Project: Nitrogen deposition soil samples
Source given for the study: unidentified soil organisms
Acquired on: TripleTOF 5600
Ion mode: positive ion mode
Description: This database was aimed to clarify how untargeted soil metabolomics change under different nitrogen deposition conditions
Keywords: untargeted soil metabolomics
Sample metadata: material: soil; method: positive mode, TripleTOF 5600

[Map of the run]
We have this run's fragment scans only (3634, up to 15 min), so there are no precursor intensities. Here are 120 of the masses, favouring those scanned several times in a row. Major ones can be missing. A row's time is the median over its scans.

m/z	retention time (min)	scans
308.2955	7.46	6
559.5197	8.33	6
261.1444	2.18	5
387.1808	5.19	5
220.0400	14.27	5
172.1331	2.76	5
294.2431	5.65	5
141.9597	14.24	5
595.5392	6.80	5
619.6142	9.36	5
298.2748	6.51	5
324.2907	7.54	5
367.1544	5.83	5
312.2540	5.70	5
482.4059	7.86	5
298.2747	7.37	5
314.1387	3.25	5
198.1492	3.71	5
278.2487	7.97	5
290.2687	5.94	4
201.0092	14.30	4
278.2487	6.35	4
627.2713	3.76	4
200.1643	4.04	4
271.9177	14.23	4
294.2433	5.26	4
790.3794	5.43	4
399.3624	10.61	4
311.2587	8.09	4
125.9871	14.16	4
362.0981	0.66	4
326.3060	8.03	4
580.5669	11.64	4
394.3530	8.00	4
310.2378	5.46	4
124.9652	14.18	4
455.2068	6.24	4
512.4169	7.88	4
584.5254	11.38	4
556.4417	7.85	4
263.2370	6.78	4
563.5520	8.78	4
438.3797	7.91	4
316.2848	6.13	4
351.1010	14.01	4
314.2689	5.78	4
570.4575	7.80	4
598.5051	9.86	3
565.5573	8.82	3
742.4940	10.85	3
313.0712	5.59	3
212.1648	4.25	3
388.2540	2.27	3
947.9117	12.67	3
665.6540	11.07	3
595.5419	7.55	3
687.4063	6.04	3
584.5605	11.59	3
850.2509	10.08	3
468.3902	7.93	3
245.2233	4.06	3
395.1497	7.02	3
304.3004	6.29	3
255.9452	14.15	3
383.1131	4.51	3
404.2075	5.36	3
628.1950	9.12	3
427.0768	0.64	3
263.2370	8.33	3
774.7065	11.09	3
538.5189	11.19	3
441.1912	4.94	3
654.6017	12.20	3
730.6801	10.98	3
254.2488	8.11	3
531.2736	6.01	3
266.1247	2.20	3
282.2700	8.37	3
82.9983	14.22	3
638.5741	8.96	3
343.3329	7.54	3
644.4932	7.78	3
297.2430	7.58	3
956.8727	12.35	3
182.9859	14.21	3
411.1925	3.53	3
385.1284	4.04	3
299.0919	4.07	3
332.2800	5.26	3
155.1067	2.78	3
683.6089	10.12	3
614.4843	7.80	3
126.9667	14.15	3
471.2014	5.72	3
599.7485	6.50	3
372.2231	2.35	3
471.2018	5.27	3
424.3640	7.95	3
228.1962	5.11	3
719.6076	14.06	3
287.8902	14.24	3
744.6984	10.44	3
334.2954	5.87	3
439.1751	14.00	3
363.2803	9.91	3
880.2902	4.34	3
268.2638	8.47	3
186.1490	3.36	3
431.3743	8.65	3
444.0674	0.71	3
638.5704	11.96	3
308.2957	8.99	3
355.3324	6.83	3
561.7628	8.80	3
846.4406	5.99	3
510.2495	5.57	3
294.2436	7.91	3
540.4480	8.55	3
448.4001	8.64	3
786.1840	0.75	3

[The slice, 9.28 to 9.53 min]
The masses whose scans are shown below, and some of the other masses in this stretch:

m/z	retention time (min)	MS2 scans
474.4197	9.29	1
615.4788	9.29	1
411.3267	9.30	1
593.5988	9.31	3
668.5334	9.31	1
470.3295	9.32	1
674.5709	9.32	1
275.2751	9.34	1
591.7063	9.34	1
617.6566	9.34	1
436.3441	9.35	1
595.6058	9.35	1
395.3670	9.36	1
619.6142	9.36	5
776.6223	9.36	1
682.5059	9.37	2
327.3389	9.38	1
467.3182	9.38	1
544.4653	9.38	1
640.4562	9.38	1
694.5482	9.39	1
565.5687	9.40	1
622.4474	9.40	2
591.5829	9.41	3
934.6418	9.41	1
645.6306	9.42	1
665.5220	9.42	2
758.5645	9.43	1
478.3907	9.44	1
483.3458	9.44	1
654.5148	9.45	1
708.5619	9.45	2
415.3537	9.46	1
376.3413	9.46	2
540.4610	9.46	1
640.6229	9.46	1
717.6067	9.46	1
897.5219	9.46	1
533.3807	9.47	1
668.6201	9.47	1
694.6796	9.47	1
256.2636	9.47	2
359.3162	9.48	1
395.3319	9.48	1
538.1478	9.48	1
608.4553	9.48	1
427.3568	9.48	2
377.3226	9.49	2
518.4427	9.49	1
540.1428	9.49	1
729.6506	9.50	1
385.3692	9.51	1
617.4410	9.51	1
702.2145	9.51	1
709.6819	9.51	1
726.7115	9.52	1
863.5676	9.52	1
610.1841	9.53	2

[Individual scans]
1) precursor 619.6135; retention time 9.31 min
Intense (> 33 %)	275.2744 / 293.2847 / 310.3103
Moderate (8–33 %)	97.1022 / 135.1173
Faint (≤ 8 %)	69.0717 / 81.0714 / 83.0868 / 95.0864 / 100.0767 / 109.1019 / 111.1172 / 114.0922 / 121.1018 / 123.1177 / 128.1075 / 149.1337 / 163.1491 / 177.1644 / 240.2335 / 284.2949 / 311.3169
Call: The ion is C40H79N2O2+. Confidence 0.93.
Assigned peaks:
81.0714: C6H9+
83.0868: C6H11+
95.0864: C7H11+
97.1022: C7H13+
109.1019: C8H13+
111.1172: C8H15+
114.0922: C6H12NO+
121.1018: C9H13+
123.1177: C9H15+
128.1075: C7H14NO+
135.1173: C10H15+
149.1337: C11H17+
163.1491: C12H19+
275.2744: C20H35+
284.2949: C18H38NO+
293.2847: C20H37O+
310.3103: C20H40NO+

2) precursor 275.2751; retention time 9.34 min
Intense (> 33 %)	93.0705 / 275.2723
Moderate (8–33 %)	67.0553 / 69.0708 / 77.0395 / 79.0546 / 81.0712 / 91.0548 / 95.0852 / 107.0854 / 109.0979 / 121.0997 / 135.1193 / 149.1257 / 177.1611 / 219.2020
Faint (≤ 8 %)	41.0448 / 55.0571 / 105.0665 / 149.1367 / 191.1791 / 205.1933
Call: The ion is C20H35+. Confidence 0.99.
Assigned peaks:
67.0553: C5H7+
69.0708: C5H9+
77.0395: C6H5+
79.0546: C6H7+
81.0712: C6H9+
91.0548: C7H7+
93.0705: C7H9+
95.0852: C7H11+
107.0854: C8H11+
191.1791: C14H23+ (loss of C6H12)
275.2723: C20H35+ (precursor)

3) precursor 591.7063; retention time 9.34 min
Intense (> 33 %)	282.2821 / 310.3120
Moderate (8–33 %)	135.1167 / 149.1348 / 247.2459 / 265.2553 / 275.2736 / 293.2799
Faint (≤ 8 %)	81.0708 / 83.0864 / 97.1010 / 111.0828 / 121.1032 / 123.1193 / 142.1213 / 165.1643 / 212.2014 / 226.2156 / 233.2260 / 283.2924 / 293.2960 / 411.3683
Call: Low-mass fragments fit 97.1010 C7H13+, 83.0864 C6H11+, 81.0708 C6H9+.

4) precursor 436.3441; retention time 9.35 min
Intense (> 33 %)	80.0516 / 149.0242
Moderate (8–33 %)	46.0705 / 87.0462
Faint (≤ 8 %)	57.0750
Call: Best ion formula, uncertain: C26H46NO4+. Confidence 0.61. Likely class: Benzene and substituted derivatives.
Assigned peaks:
149.0242: C8H5O3+

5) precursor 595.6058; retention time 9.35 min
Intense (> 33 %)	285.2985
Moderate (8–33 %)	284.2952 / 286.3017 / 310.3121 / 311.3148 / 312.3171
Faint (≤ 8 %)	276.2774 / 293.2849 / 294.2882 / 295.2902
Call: Best ion formula, uncertain: C38H77N2O2+. What was isolated is the M+2 isotope of that ion.

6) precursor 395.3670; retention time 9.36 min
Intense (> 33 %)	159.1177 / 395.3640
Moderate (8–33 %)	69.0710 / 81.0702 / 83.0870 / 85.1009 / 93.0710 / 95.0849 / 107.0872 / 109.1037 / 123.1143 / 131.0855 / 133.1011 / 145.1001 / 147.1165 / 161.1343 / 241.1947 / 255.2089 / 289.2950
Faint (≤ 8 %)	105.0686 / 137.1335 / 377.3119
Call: Ion C29H47+, likely [M+H-2H2O]+ of C29H50O2; structure open. Confidence 0.83.
Assigned peaks:
69.0710: C5H9+
81.0702: C6H9+
83.0870: C6H11+
85.1009: C6H13+
93.0710: C7H9+
95.0849: C7H11+
105.0686: C8H9+
107.0872: C8H11+
131.0855: C10H11+
133.1011: C10H13+
137.1335: C10H17+
145.1001: C11H13+
147.1165: C11H15+
159.1177: C12H15+
161.1343: C12H17+
241.1947: C18H25+
255.2089: C19H27+
395.3640: C29H47+ (precursor)

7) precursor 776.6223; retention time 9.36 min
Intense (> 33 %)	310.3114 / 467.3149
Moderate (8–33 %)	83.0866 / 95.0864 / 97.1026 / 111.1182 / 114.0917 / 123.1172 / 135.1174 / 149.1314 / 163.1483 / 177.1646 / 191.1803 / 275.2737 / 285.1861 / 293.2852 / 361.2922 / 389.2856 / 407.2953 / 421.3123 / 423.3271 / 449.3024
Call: Low-mass fragments fit 135.1174 C10H15+, 123.1172 C9H15+, 111.1182 C8H15+, 97.1026 C7H13+, 95.0864 C7H11+, 83.0866 C6H11+.

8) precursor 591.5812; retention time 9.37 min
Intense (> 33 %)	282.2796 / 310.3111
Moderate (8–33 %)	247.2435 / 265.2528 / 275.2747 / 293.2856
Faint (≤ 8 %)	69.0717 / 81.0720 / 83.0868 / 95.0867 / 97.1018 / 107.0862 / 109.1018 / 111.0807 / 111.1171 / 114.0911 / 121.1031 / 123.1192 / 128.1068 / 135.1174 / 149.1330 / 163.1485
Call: Best ion formula, uncertain: C38H75N2O2+. Confidence 0.68.
Assigned peaks:
83.0868: C6H11+
95.0867: C7H11+
97.1018: C7H13+
135.1174: C10H15+
149.1330: C11H17+
163.1485: C12H19+
247.2435: C18H31+
265.2528: C18H33O+
275.2747: C20H35+
282.2796: C18H36NO+
293.2856: C20H37O+
310.3111: C20H40NO+

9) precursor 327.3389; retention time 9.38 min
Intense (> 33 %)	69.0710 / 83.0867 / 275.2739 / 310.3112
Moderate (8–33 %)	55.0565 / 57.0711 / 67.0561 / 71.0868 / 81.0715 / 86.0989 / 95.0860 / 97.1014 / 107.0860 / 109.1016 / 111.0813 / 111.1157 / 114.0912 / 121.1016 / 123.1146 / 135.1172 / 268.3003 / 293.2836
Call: Ion C20H43N2O+, likely [M+H]+ of C20H42N2O; structure open. Confidence 0.87.
Assigned peaks:
57.0711: C4H9+
69.0710: C5H9+
71.0868: C5H11+
81.0715: C6H9+
83.0867: C6H11+
95.0860: C7H11+
97.1014: C7H13+
107.0860: C8H11+
109.1016: C8H13+
111.0813: C7H11O+
111.1157: C8H15+
114.0912: C6H12NO+
121.1016: C9H13+
135.1172: C10H15+
268.3003: C18H38N+ (loss of C2H5NO)
310.3112: C20H40NO+ (loss of NH3)

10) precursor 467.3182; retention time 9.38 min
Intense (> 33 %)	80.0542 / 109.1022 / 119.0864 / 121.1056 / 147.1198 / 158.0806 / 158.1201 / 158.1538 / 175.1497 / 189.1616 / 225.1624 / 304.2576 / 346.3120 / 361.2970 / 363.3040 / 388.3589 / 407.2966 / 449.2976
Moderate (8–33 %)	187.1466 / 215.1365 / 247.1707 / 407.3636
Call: Neutral losses: C2H4O2 to 407.2966. Low-mass fragments fit 119.0864 C9H11+, 109.1022 C8H13+.

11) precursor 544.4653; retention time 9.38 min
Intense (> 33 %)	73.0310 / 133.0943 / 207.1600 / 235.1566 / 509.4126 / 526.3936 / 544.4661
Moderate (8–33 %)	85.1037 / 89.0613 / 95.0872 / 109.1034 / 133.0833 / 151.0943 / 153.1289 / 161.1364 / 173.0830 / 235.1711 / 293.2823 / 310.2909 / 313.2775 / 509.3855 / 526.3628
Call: Low-mass fragments fit 153.1289 C10H17O+, 95.0872 C7H11+, 89.0613 C4H9O2+.

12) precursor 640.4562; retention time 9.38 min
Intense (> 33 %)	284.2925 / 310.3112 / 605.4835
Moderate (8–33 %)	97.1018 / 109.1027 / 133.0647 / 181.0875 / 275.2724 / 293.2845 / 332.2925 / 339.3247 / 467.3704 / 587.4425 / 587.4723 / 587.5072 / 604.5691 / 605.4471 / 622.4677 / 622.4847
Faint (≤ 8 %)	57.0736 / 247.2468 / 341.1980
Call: Low-mass fragments fit 109.1027 C8H13+, 97.1018 C7H13+.

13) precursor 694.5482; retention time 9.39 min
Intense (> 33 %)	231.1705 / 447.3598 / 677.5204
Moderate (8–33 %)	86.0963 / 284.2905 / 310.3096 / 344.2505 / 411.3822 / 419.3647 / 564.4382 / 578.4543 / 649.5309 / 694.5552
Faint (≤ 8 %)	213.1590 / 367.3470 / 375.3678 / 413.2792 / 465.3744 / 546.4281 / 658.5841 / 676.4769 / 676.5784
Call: Neutral losses: NH3 to 677.5204. Low-mass fragments fit 86.0963 C5H12N+.

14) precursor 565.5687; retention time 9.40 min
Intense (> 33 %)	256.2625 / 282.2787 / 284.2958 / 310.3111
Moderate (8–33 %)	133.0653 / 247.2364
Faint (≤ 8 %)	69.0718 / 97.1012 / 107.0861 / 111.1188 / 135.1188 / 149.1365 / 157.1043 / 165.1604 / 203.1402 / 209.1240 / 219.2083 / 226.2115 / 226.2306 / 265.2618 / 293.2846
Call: The ion is C36H73N2O2+. Confidence 0.97.
Ranked candidates for C36H72N2O2 [M+H]+:
CCCCCCCCCCCCCCCCCC(=O)NC(C)NC(=O)CCCCCCCCCCCCCCC (in silico): 0.15
none of these: 0.85
Assigned peaks:
97.1012: C7H13+
107.0861: C8H11+
133.0653: C9H9O+
247.2364: C13H31N2O2+
256.2625: C16H34NO+
265.2618: C17H33N2+
282.2787: C18H36NO+
284.2958: C18H38NO+
310.3111: C20H40NO+

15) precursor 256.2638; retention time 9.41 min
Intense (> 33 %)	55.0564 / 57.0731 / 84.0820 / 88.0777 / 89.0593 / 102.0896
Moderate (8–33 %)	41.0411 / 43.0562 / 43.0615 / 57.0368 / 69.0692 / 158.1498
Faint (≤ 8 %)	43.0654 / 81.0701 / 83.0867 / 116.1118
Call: Low-mass fragments fit 84.0820 C5H10N+, 83.0867 C6H11+, 69.0692 C5H9+.

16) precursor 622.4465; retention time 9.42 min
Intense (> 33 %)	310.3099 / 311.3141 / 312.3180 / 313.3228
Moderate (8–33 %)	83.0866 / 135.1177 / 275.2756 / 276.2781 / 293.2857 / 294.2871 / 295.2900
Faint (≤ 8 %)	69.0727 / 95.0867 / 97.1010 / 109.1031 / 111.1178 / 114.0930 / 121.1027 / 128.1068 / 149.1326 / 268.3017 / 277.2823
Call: Low-mass fragments fit 135.1177 C10H15+, 121.1027 C9H13+, 114.0930 C6H12NO+, 97.1010 C7H13+, 95.0867 C7H11+, 83.0866 C6H11+.

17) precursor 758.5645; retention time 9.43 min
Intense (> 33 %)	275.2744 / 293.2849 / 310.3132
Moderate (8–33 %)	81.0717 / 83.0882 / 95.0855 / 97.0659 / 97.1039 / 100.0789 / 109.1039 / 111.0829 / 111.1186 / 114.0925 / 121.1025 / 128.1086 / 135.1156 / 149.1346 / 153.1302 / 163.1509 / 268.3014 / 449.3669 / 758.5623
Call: Low-mass fragments fit 128.1086 C7H14NO+, 121.1025 C9H13+, 111.1186 C8H15+.

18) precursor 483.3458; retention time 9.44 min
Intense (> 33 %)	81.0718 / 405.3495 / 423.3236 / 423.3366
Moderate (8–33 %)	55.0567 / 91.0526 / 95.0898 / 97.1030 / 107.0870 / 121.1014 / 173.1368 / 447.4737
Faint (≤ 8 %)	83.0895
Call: Neutral losses: C2H4O2 to 423.3236. Low-mass fragments fit 107.0870 C8H11+.

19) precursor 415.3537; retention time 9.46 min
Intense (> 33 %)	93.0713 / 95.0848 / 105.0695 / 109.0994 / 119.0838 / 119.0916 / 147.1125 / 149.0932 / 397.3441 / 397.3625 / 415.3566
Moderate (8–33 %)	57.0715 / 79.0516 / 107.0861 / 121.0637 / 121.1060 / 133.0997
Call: Best ion formula, uncertain: C28H47O2+. This scan alone may not settle the call.

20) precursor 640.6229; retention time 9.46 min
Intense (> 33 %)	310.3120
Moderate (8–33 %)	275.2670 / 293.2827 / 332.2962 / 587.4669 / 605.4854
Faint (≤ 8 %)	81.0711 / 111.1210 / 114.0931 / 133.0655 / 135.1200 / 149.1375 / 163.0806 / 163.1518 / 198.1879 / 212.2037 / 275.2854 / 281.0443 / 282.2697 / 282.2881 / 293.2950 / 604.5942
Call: Tentative formulas, best first: C40H82NO4+, score 0.61. Top candidate: [M+NH4]+ of C40H78O4. Assuming C40H82NO4+: assigned ions: 332.2962 C22H38NO+, 310.3120 C20H40NO+, 293.2827 C20H37O+.

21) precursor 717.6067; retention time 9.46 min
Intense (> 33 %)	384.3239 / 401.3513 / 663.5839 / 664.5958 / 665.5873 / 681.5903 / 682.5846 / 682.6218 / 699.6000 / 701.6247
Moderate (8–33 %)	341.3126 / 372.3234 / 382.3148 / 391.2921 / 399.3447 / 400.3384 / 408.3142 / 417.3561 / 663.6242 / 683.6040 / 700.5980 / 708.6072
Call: Neutral losses: H2O to 699.6000, 2 H2O to 681.5903.

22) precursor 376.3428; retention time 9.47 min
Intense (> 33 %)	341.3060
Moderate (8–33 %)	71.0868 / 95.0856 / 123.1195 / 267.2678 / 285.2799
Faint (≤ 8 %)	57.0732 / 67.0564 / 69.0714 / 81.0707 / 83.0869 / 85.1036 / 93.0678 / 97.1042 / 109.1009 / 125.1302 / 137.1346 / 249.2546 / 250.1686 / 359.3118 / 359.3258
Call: C21H42O4, [M+NH4]+: MG 18:0 or an isomer (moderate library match).
Assigned peaks:
71.0868: C5H11+
81.0707: C6H9+
83.0869: C6H11+
95.0856: C7H11+
109.1009: C8H13+
267.2678: C18H35O+
285.2799: C18H37O2+ (loss of C3H9NO2)
341.3060: C21H41O3+ (loss of H2O + NH3)

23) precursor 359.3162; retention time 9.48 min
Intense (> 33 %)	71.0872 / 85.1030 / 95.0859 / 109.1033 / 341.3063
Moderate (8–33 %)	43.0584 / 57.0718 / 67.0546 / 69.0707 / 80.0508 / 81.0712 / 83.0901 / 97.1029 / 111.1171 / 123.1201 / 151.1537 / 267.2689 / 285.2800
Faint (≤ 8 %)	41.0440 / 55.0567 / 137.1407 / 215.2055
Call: Elutes with scan 22, and the two masses fit one molecule, C21H42O4, as [M+NH4]+ there and [M+H]+ here. The ion is then C21H43O4+.
Assigned peaks:
67.0546: C5H7+
69.0707: C5H9+
71.0872: C5H11+
81.0712: C6H9+
95.0859: C7H11+
97.1029: C7H13+
111.1171: C8H15+
267.2689: C18H35O+ (loss of C3H8O3)
285.2800: C18H37O2+ (loss of C3H6O2)
341.3063: C21H41O3+ (loss of H2O)

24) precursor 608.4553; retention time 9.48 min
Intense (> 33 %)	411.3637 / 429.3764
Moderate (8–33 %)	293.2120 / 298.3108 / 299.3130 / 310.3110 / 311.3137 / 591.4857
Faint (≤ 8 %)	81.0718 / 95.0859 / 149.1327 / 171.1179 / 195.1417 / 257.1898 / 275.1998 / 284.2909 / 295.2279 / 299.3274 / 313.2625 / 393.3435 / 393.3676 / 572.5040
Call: The ion is C35H62NO7+. Confidence 0.92.
Assigned peaks:
95.0859: C7H11+
171.1179: C13H15+
257.1898: C18H25O+
275.1998: C18H27O2+
293.2120: C18H29O3+
298.3108: C19H40NO+
310.3110: C20H40NO+
411.3637: C29H47O+
429.3764: C29H49O2+

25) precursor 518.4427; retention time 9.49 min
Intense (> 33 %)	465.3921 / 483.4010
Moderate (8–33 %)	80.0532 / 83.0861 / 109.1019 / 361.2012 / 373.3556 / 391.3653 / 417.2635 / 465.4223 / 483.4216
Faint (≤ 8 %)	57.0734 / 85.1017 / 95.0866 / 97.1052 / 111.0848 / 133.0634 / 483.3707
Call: Low-mass fragments fit 109.1019 C8H13+, 95.0866 C7H11+, 83.0861 C6H11+.

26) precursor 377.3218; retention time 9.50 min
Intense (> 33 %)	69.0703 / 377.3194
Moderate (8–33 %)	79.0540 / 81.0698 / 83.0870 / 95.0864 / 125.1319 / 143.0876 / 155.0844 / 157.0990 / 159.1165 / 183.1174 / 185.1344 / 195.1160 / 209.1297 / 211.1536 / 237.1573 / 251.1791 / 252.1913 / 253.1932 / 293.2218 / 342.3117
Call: The ion is C28H41+. Confidence 0.91.
Ranked candidates for C28H44O2 [M+H-2H2O]+:
5,6-Epoxyergosterol, CC(C)C(C)C=CC(C)C1CCC2C3=CC4OC45CC(O)CCC5(C)C3CCC21C: 0.20
1alpha-hydroxyvitamin D2, C=C1C(=CC=C2CCCC3(C)C2CCC3C(C)C=CC(C)C(C)C)CC(O)CC1O: 0.05
none of these: 0.75
Assigned peaks:
69.0703: C5H9+
79.0540: C6H7+
81.0698: C6H9+
83.0870: C6H11+
95.0864: C7H11+
125.1319: C9H17+
155.0844: C12H11+
159.1165: C12H15+
183.1174: C14H15+
185.1344: C14H17+
195.1160: C15H15+
251.1791: C19H23+
253.1932: C19H25+
377.3194: C28H41+ (precursor)

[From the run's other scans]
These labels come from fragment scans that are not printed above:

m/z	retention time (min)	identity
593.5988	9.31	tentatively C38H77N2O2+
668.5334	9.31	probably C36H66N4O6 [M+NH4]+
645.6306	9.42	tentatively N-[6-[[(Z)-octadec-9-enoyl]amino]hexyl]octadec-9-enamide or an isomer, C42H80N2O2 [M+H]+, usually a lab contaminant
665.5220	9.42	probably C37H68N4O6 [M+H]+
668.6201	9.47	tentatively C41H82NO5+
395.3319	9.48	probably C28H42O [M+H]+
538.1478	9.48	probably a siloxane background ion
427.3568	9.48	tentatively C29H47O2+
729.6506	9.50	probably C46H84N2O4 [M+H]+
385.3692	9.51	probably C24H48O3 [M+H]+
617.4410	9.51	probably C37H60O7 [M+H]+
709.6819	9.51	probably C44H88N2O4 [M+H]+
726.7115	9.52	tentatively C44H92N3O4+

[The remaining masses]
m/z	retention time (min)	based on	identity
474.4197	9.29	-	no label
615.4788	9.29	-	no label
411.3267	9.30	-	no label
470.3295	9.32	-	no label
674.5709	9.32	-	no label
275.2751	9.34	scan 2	C20H35+
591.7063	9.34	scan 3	no label
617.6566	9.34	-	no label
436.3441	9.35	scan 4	tentatively C26H46NO4+
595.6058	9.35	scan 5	perhaps an isotope peak of C38H77N2O2+
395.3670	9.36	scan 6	probably C29H50O2 [M+H-2H2O]+
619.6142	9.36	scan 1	C40H79N2O2+
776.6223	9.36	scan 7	no label
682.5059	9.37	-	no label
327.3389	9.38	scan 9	probably C20H42N2O [M+H]+
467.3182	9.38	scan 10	no label
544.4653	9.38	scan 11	no label
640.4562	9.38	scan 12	no label
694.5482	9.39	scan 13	no label
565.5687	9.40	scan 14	C36H73N2O2+
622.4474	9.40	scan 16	no label
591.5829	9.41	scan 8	tentatively C38H75N2O2+
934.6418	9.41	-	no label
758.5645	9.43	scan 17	no label
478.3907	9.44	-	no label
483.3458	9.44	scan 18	no label
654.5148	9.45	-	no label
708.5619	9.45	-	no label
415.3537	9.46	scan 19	tentatively C28H47O2+
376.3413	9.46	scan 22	tentatively MG 18:0 or an isomer, C21H42O4 [M+NH4]+
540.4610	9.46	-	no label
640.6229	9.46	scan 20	no label
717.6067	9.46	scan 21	no label
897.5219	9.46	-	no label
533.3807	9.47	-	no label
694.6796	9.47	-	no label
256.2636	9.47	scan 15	no label
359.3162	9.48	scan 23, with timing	probably [M+H]+ of the molecule that gives 376.3413 (tentatively MG 18:0 or an isomer)
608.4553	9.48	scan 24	C35H62NO7+
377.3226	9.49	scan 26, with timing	probably [M+H-H2O]+ of the molecule that gives 395.3319 (C28H42O)
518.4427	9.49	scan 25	no label
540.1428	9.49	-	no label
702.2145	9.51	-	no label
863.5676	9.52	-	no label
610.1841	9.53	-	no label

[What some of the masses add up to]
- At 9.46 min, 2 masses probably come from one molecule, tentatively MG 18:0 or an isomer (C21H42O4): 376.3413 [M+NH4]+ and 359.3162 [M+H]+.
- At 9.48 min, 2 masses probably come from one molecule, C28H42O: 395.3319 [M+H]+ and 377.3226 [M+H-H2O]+.